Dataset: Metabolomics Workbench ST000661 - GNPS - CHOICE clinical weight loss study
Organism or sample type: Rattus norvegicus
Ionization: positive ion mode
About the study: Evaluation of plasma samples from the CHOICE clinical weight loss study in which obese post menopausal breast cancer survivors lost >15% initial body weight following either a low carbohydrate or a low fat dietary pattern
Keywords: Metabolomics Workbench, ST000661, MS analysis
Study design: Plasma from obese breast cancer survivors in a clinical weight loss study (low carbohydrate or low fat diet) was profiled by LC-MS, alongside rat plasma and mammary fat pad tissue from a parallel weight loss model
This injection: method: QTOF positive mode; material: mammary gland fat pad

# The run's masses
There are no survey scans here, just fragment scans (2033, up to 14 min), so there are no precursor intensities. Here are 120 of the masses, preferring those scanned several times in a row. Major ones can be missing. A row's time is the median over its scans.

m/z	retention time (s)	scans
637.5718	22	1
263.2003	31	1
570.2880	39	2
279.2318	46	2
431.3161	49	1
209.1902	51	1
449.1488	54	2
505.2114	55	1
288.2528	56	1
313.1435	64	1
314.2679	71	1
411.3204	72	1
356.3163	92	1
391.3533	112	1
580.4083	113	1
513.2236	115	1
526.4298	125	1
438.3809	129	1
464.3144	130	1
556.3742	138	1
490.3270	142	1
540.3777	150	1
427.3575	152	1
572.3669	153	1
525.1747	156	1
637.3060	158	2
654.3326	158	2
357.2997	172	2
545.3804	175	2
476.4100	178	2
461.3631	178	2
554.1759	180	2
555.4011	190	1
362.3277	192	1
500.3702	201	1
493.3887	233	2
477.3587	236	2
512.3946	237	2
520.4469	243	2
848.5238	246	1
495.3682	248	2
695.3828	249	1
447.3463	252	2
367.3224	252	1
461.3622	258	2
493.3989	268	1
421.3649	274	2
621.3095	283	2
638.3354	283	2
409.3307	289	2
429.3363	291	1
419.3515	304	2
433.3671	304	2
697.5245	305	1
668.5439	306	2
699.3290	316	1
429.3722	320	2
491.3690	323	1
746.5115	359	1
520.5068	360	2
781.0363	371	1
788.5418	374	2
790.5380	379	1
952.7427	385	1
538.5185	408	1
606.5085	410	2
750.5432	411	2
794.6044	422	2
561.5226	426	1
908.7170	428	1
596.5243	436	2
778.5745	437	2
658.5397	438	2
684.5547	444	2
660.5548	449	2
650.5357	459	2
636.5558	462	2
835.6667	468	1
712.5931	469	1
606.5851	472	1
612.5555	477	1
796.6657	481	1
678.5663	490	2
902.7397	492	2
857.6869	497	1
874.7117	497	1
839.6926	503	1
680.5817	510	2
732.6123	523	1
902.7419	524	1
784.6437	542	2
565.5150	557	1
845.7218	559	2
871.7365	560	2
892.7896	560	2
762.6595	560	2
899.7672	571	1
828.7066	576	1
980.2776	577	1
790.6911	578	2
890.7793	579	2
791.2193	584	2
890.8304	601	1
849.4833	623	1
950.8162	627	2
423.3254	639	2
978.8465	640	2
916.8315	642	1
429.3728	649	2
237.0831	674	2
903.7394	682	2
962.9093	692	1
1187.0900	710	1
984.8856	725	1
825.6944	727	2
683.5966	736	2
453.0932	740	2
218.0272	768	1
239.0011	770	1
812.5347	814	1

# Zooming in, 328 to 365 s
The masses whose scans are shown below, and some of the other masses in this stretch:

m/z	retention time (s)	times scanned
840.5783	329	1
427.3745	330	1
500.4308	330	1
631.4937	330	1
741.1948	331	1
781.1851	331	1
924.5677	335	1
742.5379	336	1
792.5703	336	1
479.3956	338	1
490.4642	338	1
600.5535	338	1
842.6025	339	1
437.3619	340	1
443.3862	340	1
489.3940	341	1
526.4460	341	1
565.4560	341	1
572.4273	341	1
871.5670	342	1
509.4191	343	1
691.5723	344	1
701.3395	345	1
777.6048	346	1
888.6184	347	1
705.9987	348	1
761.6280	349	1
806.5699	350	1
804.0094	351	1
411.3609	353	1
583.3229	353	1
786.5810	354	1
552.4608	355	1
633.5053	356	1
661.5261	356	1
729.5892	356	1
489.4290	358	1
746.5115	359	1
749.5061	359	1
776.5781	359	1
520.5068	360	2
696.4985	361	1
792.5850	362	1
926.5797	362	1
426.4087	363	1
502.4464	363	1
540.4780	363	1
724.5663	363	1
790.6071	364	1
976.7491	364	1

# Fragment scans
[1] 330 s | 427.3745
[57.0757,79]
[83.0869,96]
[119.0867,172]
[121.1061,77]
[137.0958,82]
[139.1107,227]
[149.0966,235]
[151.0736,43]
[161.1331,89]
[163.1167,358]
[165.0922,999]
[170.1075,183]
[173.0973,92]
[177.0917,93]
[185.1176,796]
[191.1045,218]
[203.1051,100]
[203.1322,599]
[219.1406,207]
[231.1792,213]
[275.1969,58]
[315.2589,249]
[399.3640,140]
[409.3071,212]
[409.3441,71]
Tentative composition C26H51O4+. A better scan would help confirm this.

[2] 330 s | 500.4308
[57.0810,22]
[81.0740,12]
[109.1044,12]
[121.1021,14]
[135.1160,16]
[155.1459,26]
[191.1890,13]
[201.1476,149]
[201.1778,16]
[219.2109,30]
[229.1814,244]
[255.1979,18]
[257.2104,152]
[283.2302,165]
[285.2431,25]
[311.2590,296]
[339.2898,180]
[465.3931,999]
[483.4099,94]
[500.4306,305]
Lipid: DG 26:1 (C29H54O5, [M+NH4]+). Sum composition; the individual chains are not resolved.
Annotated peaks: 229.1814 C13H25O3+; 257.2104 C15H29O3+; 311.2590 C19H35O3+ (loss of C10H23NO2); 339.2898 C21H39O3+ (loss of C8H19NO2); 465.3931 C29H53O4+ (loss of H2O + NH3); 500.4306 precursor

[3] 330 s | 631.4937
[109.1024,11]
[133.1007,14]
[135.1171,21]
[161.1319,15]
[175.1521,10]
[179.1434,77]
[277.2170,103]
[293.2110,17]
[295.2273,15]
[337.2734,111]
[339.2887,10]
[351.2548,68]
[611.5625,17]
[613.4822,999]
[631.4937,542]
Tentative composition C39H67O6+.
Annotated peaks: 179.1434 C12H19O+; 277.2170 C18H29O2+; 337.2734 C21H37O3+; 351.2548 C21H35O4+; 613.4822 C39H65O5+ (loss of H2O); 631.4937 precursor

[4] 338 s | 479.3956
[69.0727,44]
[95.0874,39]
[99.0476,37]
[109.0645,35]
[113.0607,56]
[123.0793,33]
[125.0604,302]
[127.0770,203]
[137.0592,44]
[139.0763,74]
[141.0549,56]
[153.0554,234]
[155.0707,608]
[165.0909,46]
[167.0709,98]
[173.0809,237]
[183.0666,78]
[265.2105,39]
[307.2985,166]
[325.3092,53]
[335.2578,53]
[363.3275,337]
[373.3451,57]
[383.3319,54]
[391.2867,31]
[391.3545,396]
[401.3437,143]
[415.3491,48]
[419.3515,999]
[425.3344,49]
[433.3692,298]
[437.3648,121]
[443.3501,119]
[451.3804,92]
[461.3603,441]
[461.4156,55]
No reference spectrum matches. Candidate ion formulas, none certain: C27H51N4O3+ 0.08. By mass alone: 153.0554 C8H9O3+, 125.0604 C7H9O2+, 113.0607 C6H9O2+.

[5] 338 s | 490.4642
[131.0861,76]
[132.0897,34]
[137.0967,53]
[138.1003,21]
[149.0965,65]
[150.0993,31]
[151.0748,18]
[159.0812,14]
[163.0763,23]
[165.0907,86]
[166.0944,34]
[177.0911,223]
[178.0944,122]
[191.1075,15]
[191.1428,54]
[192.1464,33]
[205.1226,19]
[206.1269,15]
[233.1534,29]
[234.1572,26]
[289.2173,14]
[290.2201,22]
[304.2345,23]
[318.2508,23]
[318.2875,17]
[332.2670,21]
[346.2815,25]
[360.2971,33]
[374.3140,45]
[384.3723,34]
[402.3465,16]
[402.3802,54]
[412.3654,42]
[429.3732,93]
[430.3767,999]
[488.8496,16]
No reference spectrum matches. No formula scored well. By mass alone: 137.0967 C9H13O+, 131.0861 C10H11+.

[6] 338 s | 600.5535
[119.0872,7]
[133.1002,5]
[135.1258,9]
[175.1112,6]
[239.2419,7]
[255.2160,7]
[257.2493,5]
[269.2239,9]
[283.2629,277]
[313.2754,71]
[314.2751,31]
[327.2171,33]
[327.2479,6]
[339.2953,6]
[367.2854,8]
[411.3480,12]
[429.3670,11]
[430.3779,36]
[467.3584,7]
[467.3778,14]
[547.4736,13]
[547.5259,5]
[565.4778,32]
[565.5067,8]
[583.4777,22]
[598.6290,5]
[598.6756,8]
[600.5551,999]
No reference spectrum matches. Candidate ion formulas, none certain: C36H74NO5+ 0.32.

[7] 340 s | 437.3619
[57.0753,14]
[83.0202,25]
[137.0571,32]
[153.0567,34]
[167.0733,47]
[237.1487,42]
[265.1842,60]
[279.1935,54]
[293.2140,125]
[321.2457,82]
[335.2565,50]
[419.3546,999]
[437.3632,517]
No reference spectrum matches. Candidate ion formulas, none certain: C27H49O4+ 0.92. Top candidate: [M+H]+ of C27H48O4. Under C27H49O4+: assigned product ions: 419.3546 C27H47O3+, 237.1487 C14H21O3+. Precursor loses H2O to 419.3546.

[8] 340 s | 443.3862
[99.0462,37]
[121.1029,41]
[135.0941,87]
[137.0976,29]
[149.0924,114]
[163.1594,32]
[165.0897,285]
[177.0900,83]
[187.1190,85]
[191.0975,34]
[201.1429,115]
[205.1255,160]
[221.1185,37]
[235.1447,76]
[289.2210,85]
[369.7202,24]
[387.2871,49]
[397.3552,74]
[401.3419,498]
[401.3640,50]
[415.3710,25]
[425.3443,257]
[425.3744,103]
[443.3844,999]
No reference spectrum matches. No formula scored well. Precursor loses C3H6 to 401.3419. By mass alone: 149.0924 C5H13N2O3+.

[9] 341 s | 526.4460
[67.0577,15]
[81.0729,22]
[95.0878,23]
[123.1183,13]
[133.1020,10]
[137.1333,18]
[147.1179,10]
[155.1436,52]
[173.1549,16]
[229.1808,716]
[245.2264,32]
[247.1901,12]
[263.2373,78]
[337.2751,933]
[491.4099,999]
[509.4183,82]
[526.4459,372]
diacylglycerol; DG 10:0_18:2; C31H56O5; [M+NH4]+. Chain lengths come from the fragments; sn-positions and double-bond positions are open.
Annotated peaks: 155.1436 C10H19O+; 229.1808 C13H25O3+; 263.2373 C18H31O+; 337.2751 C21H37O3+ (loss of C10H23NO2); 491.4099 C31H55O4+ (loss of H2O + NH3); 509.4183 C31H57O5+ (loss of NH3); 526.4459 precursor

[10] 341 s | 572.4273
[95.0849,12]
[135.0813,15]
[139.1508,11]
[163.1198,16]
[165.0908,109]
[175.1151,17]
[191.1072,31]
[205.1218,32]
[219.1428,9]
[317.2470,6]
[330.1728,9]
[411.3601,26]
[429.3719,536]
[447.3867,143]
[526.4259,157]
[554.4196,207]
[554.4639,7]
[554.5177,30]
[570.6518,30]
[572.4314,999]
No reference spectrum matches. Candidate ion formulas, none certain: C35H58NO5+ 0.73; C33H59NNaO5+ 0.10. Under C35H58NO5+: assigned ions: 554.4196 C35H56NO4+, 526.4259 C34H56NO3+, 429.3719 C29H49O2+, 205.1218 C13H17O2+, 191.1072 C12H15O2+, 165.0908 C10H13O2+. Precursor loses H2O to 554.4196, CH2O2 to 526.4259.

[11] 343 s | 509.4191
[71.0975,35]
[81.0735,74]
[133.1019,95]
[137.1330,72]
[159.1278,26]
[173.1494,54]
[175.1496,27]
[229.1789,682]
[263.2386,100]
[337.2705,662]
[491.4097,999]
Comes out with scan 9, and the two masses fit one molecule, C31H56O5, as [M+NH4]+ there and [M+H]+ here. Going by this scan only: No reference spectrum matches. No formula scored well. Precursor loses H2O to 491.4097. By mass alone: 137.1330 C10H17+, 133.1019 C10H13+.

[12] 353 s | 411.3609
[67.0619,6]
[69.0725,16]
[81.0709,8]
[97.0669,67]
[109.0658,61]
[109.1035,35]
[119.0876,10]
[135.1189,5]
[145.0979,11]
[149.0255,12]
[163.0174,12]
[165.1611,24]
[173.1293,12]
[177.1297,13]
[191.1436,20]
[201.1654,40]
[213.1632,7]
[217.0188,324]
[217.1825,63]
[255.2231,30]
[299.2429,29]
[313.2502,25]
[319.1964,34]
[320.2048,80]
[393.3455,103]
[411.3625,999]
Tentative composition C29H47O+. Another ion of the same compound would help confirm this.

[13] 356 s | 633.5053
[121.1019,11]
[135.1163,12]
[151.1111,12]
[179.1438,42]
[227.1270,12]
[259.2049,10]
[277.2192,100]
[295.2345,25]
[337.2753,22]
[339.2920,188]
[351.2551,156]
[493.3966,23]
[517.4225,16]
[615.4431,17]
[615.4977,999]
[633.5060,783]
Tentative composition C39H69O6+.
Annotated peaks: 179.1438 C12H19O+; 339.2920 C21H39O3+; 351.2551 C21H35O4+; 615.4977 C39H67O5+ (loss of H2O); 633.5060 precursor

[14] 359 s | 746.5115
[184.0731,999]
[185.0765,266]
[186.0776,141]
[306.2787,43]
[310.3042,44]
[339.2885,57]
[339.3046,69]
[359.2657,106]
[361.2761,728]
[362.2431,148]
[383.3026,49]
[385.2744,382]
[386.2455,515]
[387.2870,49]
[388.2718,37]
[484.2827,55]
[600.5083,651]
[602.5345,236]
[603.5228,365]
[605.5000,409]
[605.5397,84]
Tentative composition C43H73NO7P+. Estimated probability 0.73. Class: Glycerophospholipids.
Annotated peaks: 184.0731 C5H15NO4P+; 306.2787 C20H36NO+; 339.2885 C21H39O3+; 339.3046 C25H39+; 361.2761 C23H37O3+; 386.2455 C20H37NO4P+; 484.2827 C25H43NO6P+; 602.5345 C42H68NO+ (loss of CH5O6P)

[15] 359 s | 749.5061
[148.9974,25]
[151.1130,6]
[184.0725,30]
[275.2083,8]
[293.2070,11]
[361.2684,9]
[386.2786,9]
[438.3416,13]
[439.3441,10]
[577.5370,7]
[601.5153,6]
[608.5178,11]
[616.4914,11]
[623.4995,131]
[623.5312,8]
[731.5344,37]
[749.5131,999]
Tentative composition C41H75NaO8P+. Another ion of the same compound would help confirm this. Estimated probability 0.67.
Annotated peaks: 148.9974 C2H7NaO4P+; 151.1130 C10H15O+; 439.3441 C26H47O5+; 577.5370 C39H70NaO+ (loss of C2H5O7P); 749.5131 precursor

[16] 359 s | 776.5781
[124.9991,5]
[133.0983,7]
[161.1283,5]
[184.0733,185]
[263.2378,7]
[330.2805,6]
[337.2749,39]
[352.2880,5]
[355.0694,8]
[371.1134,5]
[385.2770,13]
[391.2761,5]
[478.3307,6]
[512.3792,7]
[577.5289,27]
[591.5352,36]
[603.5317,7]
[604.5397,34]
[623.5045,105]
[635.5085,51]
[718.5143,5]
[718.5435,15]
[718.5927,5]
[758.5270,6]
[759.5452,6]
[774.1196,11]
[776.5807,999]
Tentative composition C42H83NO9P+. Estimated probability 0.55. Class: Glycerophospholipids.
Annotated peaks: 184.0733 C5H15NO4P+; 337.2749 C21H37O3+; 591.5352 C38H71O4+ (loss of C4H12NO5P); 718.5435 C39H77NO8P+ (loss of C3H6O); 776.5807 precursor

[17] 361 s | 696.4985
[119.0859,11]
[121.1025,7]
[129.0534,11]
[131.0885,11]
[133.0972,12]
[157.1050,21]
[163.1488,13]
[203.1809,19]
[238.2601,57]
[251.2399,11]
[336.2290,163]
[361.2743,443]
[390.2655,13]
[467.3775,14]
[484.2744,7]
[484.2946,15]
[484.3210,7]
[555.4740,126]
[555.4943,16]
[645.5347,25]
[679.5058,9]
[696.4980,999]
Tentatively the lipid PE O-34:5 (C39H70NO7P, [M+H]+). Estimated probability 0.52.
Annotated peaks: 203.1809 C15H23+; 336.2290 C16H35NO4P+; 361.2743 C23H37O3+; 696.4980 precursor

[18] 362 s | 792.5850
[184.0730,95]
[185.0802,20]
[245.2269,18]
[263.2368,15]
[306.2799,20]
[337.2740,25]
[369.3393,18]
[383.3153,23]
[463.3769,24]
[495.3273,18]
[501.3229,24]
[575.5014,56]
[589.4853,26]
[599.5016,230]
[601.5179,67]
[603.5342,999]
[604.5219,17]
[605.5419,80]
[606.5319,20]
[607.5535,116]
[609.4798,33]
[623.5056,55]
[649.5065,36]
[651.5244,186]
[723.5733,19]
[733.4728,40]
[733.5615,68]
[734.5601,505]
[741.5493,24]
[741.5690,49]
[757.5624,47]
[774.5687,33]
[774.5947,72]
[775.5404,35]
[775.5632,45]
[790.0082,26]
Tentative composition C41H83N3O9P+. Another ion of the same compound would help confirm this. Estimated probability 0.58.
Annotated peaks: 607.5535 C34H76N2O4P+ (loss of C7H7NO5); 775.5632 C41H80N2O9P+ (loss of NH3)

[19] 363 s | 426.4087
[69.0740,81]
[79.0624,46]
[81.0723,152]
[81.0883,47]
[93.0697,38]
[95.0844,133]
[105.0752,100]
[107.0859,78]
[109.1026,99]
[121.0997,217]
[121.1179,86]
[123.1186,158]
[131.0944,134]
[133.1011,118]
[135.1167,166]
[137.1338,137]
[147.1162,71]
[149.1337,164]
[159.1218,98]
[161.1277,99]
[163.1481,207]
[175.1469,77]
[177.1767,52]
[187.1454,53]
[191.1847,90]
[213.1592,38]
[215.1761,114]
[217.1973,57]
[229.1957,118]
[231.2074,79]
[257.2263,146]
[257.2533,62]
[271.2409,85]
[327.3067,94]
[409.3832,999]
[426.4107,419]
Tentative composition C30H52N+. Estimated probability 0.90.
Annotated peaks: 107.0859 C8H11+; 133.1011 C10H13+; 135.1167 C10H15+; 137.1338 C10H17+; 147.1162 C11H15+; 149.1337 C11H17+; 163.1481 C12H19+; 229.1957 C17H25+ (loss of C13H27N); 257.2263 C19H29+ (loss of C11H23N); 327.3067 C24H39+ (loss of C6H13N); 409.3832 C30H49+ (loss of NH3); 426.4107 precursor

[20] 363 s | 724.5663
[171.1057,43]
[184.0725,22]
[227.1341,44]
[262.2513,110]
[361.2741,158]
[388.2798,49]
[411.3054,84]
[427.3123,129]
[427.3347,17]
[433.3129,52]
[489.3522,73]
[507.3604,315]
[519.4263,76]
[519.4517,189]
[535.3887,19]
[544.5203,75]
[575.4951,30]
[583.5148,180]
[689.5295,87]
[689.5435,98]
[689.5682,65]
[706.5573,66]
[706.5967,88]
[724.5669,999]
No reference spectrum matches. No formula scored well. Precursor loses H2O to 706.5573, H2O + NH3 to 689.5295.

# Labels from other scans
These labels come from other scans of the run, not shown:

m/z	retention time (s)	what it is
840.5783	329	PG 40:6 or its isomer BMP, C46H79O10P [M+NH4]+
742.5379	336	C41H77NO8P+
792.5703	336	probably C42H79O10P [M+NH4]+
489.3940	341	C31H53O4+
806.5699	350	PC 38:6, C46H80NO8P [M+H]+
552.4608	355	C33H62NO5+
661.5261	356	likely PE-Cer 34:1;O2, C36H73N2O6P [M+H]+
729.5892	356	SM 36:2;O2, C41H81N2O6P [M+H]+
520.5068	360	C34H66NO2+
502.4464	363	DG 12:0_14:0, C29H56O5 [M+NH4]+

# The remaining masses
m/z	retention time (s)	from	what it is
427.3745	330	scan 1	tentatively C26H51O4+
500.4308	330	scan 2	DG 26:1, C29H54O5 [M+NH4]+
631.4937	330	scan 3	tentatively C39H67O6+
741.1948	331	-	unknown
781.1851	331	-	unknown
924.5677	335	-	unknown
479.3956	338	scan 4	unknown
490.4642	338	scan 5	unknown
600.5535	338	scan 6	unknown
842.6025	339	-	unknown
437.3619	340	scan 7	unknown
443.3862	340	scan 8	unknown
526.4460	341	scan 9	DG 10:0_18:2, C31H56O5 [M+NH4]+
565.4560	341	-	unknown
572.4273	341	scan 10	unknown
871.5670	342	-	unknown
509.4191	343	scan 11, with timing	probably [M+H]+ of the molecule that gives 526.4460 (DG 10:0_18:2)
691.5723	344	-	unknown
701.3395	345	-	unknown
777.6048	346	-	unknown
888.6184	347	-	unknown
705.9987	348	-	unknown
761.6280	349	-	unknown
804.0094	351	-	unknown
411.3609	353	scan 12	tentatively C29H47O+
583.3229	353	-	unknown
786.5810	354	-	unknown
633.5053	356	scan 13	tentatively C39H69O6+
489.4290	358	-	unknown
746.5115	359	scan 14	tentatively C43H73NO7P+
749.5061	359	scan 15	tentatively C41H75NaO8P+
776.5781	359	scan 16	tentatively C42H83NO9P+
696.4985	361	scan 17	tentatively PE O-34:5, C39H70NO7P [M+H]+
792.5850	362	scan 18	tentatively C41H83N3O9P+
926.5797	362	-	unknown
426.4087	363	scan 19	tentatively C30H52N+
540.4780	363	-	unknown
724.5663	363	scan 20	unknown
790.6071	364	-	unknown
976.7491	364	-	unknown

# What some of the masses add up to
- At 341 s, 2 masses probably come from one molecule, DG 10:0_18:2 (C31H56O5): 526.4460 [M+NH4]+ and 509.4191 [M+H]+.